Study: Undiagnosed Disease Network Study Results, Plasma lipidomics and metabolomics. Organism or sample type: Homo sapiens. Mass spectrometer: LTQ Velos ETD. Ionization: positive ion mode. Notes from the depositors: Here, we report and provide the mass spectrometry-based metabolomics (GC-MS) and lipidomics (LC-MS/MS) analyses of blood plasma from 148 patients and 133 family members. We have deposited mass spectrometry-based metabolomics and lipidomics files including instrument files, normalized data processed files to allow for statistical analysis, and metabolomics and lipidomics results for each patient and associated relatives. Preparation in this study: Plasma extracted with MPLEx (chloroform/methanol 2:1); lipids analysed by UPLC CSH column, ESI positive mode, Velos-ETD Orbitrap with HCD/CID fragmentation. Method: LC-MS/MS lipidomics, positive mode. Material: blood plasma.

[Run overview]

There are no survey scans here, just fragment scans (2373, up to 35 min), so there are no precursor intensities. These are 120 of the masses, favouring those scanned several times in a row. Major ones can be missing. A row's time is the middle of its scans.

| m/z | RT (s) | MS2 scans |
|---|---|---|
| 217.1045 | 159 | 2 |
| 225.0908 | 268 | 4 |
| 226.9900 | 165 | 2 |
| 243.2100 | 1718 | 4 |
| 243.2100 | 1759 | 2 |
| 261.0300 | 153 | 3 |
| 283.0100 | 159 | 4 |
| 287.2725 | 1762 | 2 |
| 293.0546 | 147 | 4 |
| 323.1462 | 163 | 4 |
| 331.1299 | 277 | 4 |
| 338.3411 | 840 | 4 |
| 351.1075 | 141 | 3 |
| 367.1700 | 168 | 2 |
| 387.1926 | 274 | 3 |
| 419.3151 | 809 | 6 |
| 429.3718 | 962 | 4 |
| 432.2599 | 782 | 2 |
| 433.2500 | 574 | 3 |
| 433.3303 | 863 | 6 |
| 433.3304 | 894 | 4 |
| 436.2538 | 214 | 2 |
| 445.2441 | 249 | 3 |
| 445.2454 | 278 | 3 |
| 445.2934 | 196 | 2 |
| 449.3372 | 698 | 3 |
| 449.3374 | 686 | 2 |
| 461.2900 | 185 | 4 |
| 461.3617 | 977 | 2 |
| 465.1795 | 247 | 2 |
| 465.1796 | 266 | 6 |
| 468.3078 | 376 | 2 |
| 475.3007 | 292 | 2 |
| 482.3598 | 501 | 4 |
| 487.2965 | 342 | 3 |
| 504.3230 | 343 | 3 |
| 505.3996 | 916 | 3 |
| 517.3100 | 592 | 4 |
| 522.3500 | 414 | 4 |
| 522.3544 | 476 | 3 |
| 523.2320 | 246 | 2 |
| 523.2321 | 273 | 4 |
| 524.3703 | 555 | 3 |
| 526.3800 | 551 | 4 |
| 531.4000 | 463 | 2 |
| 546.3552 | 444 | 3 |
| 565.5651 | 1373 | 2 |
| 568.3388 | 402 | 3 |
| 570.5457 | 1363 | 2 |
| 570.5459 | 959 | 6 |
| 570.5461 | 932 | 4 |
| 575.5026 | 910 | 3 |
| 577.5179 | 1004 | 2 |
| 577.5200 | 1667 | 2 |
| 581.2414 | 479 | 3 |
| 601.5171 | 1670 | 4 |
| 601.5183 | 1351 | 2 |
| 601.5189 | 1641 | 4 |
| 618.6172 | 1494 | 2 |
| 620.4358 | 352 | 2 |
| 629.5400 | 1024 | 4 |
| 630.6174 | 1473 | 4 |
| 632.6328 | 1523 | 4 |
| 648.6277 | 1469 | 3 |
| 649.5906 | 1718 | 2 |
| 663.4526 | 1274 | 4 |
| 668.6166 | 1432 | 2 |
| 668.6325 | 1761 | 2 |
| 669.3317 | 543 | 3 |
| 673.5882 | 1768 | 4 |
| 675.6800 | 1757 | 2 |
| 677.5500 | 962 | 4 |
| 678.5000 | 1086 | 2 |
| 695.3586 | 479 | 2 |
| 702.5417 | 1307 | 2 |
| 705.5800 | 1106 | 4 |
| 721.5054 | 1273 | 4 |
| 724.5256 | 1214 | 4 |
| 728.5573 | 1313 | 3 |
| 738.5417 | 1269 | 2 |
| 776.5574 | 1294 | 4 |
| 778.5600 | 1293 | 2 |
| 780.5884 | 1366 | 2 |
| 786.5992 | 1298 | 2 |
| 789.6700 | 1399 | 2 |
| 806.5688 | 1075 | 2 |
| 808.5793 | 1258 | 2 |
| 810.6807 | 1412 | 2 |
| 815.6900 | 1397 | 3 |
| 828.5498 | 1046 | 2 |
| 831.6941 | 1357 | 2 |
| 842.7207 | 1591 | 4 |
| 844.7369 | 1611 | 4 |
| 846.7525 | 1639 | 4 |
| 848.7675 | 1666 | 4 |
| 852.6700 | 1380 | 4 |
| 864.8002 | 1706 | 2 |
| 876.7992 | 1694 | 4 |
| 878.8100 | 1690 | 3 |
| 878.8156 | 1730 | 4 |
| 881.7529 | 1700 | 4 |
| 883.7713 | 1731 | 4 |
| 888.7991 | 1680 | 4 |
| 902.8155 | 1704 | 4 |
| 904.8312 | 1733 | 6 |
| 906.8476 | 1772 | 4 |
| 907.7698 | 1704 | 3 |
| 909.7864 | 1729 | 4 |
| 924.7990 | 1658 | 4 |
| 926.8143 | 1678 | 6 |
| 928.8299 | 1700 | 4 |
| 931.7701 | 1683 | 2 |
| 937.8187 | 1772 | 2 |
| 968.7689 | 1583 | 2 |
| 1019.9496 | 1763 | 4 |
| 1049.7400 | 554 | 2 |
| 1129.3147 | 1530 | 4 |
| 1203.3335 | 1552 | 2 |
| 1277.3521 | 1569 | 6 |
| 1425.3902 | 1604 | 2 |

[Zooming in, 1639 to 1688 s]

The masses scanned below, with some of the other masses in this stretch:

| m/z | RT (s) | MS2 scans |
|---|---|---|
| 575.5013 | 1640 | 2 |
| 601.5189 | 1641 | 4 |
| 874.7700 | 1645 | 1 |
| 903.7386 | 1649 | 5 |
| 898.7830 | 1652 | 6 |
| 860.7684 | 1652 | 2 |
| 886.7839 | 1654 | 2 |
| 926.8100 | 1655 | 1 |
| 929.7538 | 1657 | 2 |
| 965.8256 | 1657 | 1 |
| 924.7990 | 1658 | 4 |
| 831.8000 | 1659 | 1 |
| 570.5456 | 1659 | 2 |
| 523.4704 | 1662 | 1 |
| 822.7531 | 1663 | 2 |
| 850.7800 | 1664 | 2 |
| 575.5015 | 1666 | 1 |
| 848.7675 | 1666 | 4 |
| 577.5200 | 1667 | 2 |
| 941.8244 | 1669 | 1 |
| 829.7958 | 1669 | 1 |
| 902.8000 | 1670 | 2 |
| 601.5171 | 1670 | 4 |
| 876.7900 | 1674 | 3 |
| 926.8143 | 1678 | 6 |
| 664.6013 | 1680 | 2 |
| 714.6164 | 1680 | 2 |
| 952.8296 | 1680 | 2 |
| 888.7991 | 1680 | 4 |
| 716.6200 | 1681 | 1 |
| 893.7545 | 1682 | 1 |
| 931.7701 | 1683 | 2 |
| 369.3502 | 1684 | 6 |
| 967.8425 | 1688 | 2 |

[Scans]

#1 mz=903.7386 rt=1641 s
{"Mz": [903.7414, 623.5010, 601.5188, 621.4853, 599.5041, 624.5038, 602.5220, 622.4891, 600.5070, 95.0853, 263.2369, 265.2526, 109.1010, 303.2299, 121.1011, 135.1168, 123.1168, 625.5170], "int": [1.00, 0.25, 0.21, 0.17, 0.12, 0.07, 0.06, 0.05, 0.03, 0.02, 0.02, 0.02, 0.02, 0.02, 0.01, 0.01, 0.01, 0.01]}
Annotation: C57H100NaO6+; most likely C57H100O6 as [M+Na]+. No structure assigned. Confidence 0.99. Likely class: Glycerolipids.
Annotated peaks: 903.7414 C57H100NaO6+ precursor; 601.5188 C39H69O4+; 599.5041 C39H67O4+; 303.2299 C18H32NaO2+; 265.2526 C18H33O+; 263.2369 C18H31O+; 135.1168 C10H15+; 123.1168 C9H15+; 121.1011 C9H13+; 109.1010 C8H13+; 95.0853 C7H11+

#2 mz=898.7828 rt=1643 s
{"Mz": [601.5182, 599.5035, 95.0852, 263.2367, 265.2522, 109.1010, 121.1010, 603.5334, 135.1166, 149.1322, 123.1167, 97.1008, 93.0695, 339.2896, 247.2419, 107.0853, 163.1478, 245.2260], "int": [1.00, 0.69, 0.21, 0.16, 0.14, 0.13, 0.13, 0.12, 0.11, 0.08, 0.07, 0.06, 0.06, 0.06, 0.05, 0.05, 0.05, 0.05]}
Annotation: Appears at about the same time as scan 1, and the two masses fit one molecule, C57H100O6, as [M+Na]+ there and [M+NH4]+ here. [M+NH4]+ of TG 54:5, C57H100O6 (rule-based lipid annotation).
Annotated peaks: 603.5334 C39H71O4+; 601.5182 C39H69O4+; 599.5035 C39H67O4+; 339.2896 C21H39O3+; 265.2522 C18H33O+; 263.2367 C18H31O+; 247.2419 C18H31+; 245.2260 C18H29+; 163.1478 C12H19+; 149.1322 C11H17+; 135.1166 C10H15+; 123.1167 C9H15+; 121.1010 C9H13+; 109.1010 C8H13+; 107.0853 C8H11+; 97.1008 C7H13+; 95.0852 C7H11+; 93.0695 C7H9+

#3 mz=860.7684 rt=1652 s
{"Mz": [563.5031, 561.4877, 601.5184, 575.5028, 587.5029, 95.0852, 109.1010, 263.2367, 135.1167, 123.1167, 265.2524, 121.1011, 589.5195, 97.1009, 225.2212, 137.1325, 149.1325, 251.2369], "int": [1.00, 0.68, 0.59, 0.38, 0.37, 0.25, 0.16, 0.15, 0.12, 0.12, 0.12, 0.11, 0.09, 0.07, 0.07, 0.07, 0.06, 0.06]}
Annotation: Lipid: TG 51:3 (C54H98O6, [M+NH4]+).
Annotated peaks: 601.5184 C39H69O4+; 589.5195 C38H69O4+; 587.5029 C38H67O4+; 575.5028 C37H67O4+; 563.5031 C36H67O4+; 561.4877 C36H65O4+; 265.2524 C18H33O+; 263.2367 C18H31O+; 251.2369 C17H31O+; 225.2212 C15H29O+; 149.1325 C11H17+; 137.1325 C10H17+; 135.1167 C10H15+; 123.1167 C9H15+; 121.1011 C9H13+; 109.1010 C8H13+; 97.1009 C7H13+; 95.0852 C7H11+

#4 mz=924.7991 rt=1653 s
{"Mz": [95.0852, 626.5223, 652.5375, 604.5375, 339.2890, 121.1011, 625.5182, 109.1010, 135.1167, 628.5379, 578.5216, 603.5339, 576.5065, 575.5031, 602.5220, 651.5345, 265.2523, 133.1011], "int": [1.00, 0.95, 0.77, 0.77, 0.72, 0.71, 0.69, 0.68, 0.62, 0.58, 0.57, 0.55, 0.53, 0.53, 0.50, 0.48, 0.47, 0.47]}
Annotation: [M+NH4]+ of TG 56:6, C59H102O6 (rule-based lipid annotation).
Annotated peaks: 651.5345 C43H71O4+; 625.5182 C41H69O4+; 603.5339 C39H71O4+; 575.5031 C37H67O4+; 339.2890 C21H39O3+; 265.2523 C18H33O+; 135.1167 C10H15+; 133.1011 C10H13+; 121.1011 C9H13+; 109.1010 C8H13+; 95.0852 C7H11+

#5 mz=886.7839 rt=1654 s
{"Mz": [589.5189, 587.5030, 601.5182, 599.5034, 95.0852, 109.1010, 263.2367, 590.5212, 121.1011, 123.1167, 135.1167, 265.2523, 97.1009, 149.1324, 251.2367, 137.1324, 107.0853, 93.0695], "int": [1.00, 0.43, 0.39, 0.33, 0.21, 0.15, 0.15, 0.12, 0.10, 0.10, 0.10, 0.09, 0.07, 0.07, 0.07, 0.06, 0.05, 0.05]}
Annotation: triacylglycerol; TG 53:4; C56H100O6; [M+NH4]+. Only the total of carbons and double bonds is known.
Annotated peaks: 601.5182 C39H69O4+; 599.5034 C39H67O4+; 589.5189 C38H69O4+; 587.5030 C38H67O4+; 265.2523 C18H33O+; 263.2367 C18H31O+; 251.2367 C17H31O+; 149.1324 C11H17+; 137.1324 C10H17+; 135.1167 C10H15+; 123.1167 C9H15+; 121.1011 C9H13+; 109.1010 C8H13+; 107.0853 C8H11+; 97.1009 C7H13+; 95.0852 C7H11+; 93.0695 C7H9+

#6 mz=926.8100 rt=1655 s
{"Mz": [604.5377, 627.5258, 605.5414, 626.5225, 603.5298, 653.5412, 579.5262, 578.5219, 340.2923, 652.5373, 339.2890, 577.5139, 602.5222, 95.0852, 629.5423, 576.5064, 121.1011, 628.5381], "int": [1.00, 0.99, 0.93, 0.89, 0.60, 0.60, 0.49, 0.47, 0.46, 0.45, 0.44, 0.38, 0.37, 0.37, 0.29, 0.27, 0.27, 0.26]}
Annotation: Composition C59H106NO6+; not identified further. The selected precursor is its M+2 isotope peak.

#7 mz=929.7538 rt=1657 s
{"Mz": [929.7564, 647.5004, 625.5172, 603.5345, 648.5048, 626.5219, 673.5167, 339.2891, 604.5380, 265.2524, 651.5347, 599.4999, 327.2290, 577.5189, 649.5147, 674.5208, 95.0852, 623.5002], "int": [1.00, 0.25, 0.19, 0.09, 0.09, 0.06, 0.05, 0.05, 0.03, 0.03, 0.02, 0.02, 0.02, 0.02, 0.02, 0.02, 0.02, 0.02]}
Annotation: Appears at about the same time as scan 4, and the two masses fit one molecule, C59H102O6, as [M+NH4]+ there and [M+Na]+ here. The ion is then C59H102NaO6+.
Annotated peaks: 929.7564 C59H102NaO6+ precursor; 673.5167 C43H70NaO4+; 651.5347 C43H71O4+; 649.5147 C41H70NaO4+; 623.5002 C39H68NaO4+; 603.5345 C39H71O4+; 599.4999 C37H68NaO4+; 577.5189 C37H69O4+; 339.2891 C21H39O3+; 327.2290 C20H32NaO2+; 265.2524 C18H33O+; 95.0852 C7H11+

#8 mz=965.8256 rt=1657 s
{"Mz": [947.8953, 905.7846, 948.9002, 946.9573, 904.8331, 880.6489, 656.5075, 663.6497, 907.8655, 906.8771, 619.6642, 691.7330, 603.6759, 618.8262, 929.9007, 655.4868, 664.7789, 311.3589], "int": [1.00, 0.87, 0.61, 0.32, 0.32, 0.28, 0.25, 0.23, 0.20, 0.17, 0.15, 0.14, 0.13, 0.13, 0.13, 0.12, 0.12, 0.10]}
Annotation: Tentative composition C61H109N2O6+. Another ion of the same compound would help confirm this.

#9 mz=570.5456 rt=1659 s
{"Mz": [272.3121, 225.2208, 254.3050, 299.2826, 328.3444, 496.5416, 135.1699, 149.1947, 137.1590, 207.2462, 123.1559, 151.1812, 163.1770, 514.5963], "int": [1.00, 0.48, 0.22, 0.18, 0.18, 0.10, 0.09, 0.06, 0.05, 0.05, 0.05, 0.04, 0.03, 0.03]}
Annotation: Tentative composition C35H72NO4+. A better scan would help confirm this.

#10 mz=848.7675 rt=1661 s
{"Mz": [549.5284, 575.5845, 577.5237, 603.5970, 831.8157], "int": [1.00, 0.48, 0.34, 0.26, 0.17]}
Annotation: Composition C53H102NO6+; not identified further. A better scan would help confirm this.

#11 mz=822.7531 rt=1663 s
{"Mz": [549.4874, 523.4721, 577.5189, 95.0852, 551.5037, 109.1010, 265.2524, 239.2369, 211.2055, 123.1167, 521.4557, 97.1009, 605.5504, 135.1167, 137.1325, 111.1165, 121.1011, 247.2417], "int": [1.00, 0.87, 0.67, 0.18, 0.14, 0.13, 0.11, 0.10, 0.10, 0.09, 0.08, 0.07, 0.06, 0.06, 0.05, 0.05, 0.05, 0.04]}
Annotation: Lipid: TG 48:1 (C51H96O6, [M+NH4]+).
Annotated peaks: 605.5504 C39H73O4+; 577.5189 C37H69O4+; 551.5037 C35H67O4+; 549.4874 C35H65O4+; 523.4721 C33H63O4+; 521.4557 C33H61O4+; 265.2524 C18H33O+; 239.2369 C16H31O+; 211.2055 C14H27O+; 137.1325 C10H17+; 135.1167 C10H15+; 123.1167 C9H15+; 121.1011 C9H13+; 111.1165 C8H15+; 109.1010 C8H13+; 97.1009 C7H13+; 95.0852 C7H11+

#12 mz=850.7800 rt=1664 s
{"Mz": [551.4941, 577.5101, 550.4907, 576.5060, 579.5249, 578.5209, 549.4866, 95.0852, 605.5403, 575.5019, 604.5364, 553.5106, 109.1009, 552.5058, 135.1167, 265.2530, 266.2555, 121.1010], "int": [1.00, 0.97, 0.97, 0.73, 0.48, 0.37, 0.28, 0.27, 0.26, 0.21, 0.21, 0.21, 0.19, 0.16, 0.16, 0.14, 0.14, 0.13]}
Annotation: By mass alone: 135.1167 C10H15+, 121.1010 C9H13+, 109.1009 C8H13+, 95.0852 C7H11+. No confident formula. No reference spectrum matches.

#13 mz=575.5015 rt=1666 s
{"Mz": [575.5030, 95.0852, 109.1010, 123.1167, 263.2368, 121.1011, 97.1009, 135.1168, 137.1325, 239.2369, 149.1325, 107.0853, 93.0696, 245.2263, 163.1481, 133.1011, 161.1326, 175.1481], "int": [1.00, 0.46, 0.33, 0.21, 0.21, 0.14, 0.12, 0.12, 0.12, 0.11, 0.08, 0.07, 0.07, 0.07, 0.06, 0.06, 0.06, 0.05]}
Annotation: Composition C37H67O4+; not identified further. Confidence 0.99. Likely class: Glycerolipids.
Annotated peaks: 575.5030 C37H67O4+ precursor; 263.2368 C18H31O+; 245.2263 C18H29+; 239.2369 C16H31O+; 175.1481 C13H19+; 163.1481 C12H19+; 161.1326 C12H17+; 149.1325 C11H17+; 137.1325 C10H17+; 135.1168 C10H15+; 133.1011 C10H13+; 123.1167 C9H15+; 121.1011 C9H13+; 109.1010 C8H13+; 107.0853 C8H11+; 97.1009 C7H13+; 95.0852 C7H11+; 93.0696 C7H9+

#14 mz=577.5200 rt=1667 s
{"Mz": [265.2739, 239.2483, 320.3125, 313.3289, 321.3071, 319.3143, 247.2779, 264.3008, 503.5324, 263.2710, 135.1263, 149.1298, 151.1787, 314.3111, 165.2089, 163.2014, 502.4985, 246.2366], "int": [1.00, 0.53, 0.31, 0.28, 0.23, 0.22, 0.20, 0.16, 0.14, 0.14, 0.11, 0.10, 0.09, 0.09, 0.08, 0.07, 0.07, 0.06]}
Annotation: Composition C37H69O4+; not identified further. A better scan would help confirm this.

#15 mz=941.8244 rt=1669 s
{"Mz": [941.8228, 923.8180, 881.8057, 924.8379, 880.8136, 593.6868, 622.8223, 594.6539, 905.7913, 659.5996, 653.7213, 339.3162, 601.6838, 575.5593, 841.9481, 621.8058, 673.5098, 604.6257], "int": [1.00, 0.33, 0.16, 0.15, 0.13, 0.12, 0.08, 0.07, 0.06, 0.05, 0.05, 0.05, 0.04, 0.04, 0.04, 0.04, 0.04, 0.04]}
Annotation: Tentative composition C59H109N2O6+. Another ion of the same compound would help confirm this. Confidence 0.88.
Annotated peaks: 941.8228 C59H109N2O6+ precursor; 923.8180 C59H107N2O5+; 881.8057 C57H105N2O4+; 880.8136 C58H106NO4+; 594.6539 C40H84NO+

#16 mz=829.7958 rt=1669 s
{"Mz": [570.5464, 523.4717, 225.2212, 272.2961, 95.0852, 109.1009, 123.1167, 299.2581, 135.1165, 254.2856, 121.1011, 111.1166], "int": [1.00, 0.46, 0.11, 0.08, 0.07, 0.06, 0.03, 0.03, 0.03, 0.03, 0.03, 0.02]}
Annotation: By mass alone: 109.1009 C8H13+, 95.0852 C7H11+. No confident formula. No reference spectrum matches.

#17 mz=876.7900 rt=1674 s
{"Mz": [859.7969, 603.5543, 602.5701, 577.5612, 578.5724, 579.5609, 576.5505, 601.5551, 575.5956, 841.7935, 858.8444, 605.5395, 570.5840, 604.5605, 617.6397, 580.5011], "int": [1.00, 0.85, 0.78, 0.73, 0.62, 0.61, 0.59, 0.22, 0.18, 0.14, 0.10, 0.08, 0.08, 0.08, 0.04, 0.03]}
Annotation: Tentative composition C55H104NO6+. The selected precursor is its M+2 isotope peak.

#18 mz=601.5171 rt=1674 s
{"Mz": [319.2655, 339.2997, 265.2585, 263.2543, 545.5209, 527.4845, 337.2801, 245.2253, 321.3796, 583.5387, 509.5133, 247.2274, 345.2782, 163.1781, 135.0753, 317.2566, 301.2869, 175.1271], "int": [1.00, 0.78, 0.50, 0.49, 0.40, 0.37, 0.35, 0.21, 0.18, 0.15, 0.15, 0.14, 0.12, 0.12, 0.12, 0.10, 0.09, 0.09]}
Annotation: Tentative composition C39H69O4+.

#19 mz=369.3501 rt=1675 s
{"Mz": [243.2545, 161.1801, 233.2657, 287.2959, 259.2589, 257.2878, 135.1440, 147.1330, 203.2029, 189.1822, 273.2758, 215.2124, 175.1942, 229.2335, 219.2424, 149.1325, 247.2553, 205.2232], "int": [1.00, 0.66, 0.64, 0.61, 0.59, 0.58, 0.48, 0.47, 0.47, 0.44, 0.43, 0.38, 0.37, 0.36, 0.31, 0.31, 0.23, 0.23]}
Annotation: Tentative composition C27H45+. A better scan would help confirm this. Some main peaks are unassigned, so the spectrum may be mixed.

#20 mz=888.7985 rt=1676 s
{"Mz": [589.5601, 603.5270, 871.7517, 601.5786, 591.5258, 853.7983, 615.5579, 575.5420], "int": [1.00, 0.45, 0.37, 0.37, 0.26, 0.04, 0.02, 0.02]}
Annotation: Tentative composition C56H106NO6+.

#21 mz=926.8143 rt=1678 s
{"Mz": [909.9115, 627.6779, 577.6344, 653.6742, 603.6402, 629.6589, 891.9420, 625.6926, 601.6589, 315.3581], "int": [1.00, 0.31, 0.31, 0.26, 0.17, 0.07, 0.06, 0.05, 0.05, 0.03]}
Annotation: Tentative composition C59H108NO6+.

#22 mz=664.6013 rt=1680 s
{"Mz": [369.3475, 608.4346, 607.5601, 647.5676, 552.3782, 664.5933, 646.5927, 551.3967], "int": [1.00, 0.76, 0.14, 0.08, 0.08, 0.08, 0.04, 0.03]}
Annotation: Tentative composition C45H78NO2+. A better scan would help confirm this. Some main peaks are unassigned, so the spectrum may be mixed.

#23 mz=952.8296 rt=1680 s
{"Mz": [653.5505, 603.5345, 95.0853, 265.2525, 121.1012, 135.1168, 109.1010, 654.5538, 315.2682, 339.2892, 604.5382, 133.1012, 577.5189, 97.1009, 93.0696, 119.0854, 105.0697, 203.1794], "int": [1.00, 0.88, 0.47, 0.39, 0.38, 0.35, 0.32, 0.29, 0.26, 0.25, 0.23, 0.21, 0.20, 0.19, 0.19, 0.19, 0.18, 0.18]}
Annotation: triacylglycerol; TG 58:6; C61H106O6; [M+NH4]+.
Annotated peaks: 653.5505 C43H73O4+; 603.5345 C39H71O4+; 577.5189 C37H69O4+; 339.2892 C21H39O3+; 315.2682 C22H35O+; 265.2525 C18H33O+; 203.1794 C15H23+; 135.1168 C10H15+; 133.1012 C10H13+; 121.1012 C9H13+; 119.0854 C9H11+; 109.1010 C8H13+; 105.0697 C8H9+; 97.1009 C7H13+; 95.0853 C7H11+; 93.0696 C7H9+

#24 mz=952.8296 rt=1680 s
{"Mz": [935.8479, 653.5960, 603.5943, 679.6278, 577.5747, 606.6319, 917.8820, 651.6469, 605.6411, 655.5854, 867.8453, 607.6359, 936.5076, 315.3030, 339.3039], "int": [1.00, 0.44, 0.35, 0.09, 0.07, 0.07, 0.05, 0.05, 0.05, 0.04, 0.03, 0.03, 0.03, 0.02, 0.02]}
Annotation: Composition C61H110NO6+; not identified further. A better scan would help confirm this. Some main peaks are unassigned, so the spectrum may be mixed.

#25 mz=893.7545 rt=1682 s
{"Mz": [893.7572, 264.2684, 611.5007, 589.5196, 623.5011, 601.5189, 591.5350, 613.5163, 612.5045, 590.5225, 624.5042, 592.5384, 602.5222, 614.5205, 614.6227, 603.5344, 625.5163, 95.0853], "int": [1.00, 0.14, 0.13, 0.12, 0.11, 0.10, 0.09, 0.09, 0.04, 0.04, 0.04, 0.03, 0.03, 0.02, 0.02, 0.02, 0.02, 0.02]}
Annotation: Composition C56H102NaO6+; not identified further. Confidence 0.96. Likely class: Glycerolipids.
Annotated peaks: 893.7572 C56H102NaO6+ precursor; 623.5011 C39H68NaO4+; 603.5344 C39H71O4+; 601.5189 C39H69O4+; 591.5350 C38H71O4+; 589.5196 C38H69O4+; 95.0853 C7H11+

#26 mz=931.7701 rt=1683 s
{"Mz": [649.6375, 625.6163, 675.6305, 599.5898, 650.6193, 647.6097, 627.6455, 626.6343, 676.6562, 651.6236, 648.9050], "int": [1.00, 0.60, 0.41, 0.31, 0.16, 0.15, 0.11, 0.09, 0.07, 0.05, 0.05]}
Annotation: Composition C59H104NaO6+; not identified further. A better scan would help confirm this.

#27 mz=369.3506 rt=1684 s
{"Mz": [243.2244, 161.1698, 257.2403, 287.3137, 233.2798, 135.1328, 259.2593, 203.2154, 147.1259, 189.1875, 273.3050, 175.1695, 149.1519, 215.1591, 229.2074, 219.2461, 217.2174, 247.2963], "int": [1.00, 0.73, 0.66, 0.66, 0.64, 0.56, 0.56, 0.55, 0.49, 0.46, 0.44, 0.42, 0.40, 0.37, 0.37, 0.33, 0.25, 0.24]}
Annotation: Tentative composition C27H45+. A better scan would help confirm this. Some main peaks are unassigned, so the spectrum may be mixed.

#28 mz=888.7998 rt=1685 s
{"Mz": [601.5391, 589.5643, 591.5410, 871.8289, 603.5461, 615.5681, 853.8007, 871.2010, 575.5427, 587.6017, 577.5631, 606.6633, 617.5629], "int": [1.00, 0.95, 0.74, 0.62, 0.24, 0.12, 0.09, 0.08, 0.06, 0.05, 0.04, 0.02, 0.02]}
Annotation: Tentative composition C56H106NO6+.

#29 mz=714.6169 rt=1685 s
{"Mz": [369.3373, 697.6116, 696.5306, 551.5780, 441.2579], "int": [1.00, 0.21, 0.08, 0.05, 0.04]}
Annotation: Tentative composition C49H80NO2+. A better scan would help confirm this. Confidence 0.70.
Annotated peaks: 369.3373 C26H43N+•

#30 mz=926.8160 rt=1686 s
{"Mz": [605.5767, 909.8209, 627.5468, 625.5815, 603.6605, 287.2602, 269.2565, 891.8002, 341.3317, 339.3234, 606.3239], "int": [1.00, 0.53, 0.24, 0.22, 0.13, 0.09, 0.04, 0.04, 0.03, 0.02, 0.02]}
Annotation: Tentative composition C59H108NO6+. A better scan would help confirm this.

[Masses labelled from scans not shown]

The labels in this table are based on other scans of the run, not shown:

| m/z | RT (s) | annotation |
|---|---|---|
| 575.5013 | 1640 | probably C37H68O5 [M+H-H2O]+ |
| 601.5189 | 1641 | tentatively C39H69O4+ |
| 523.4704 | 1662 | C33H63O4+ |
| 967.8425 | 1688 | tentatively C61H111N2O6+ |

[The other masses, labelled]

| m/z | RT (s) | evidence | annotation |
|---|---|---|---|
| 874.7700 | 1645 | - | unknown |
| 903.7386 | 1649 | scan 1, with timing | probably [M+Na]+ of the molecule that gives 898.7830 (TG 54:5) |
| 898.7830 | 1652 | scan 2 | TG 54:5, C57H100O6 [M+NH4]+ |
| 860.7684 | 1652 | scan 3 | TG 51:3, C54H98O6 [M+NH4]+ |
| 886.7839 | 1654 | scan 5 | TG 53:4, C56H100O6 [M+NH4]+ |
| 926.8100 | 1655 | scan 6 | perhaps an isotope peak of C59H106NO6+ |
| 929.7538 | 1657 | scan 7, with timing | probably [M+Na]+ of the molecule that gives 924.7990 (TG 56:6) |
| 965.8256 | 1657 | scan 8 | tentatively C61H109N2O6+ |
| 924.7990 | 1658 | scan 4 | TG 56:6, C59H102O6 [M+NH4]+ |
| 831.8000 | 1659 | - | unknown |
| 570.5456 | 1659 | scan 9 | tentatively C35H72NO4+ |
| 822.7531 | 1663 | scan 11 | TG 48:1, C51H96O6 [M+NH4]+ |
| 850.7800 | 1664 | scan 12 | unknown |
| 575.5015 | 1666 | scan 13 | C37H67O4+ |
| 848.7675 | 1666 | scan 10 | probably C53H102NO6+ |
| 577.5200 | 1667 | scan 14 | probably C37H69O4+ |
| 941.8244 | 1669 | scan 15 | tentatively C59H109N2O6+ |
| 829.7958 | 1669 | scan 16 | unknown |
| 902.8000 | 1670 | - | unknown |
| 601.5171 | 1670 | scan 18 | tentatively C39H69O4+ |
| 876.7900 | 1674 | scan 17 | perhaps an isotope peak of C55H104NO6+ |
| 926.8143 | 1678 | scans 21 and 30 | tentatively C59H108NO6+ |
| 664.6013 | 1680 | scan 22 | tentatively C45H78NO2+ (the spectrum may be mixed) |
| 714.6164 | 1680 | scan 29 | tentatively C49H80NO2+ |
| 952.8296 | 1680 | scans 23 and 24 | TG 58:6, C61H106O6 [M+NH4]+ |
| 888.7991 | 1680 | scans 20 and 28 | tentatively C56H106NO6+ |
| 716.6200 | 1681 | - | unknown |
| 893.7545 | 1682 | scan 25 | C56H102NaO6+ |
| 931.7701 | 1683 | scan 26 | probably C59H104NaO6+ |
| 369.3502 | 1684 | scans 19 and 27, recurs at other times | tentatively C27H45+ (the spectrum may be mixed) (perhaps background, or a peak's tail) |

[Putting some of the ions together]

- At 1652 s, 2 masses probably come from one molecule, TG 54:5 (C57H100O6): 898.7830 [M+NH4]+ and 903.7386 [M+Na]+.
- At 1658 s, 2 masses probably come from one molecule, TG 56:6 (C59H102O6): 924.7990 [M+NH4]+ and 929.7538 [M+Na]+.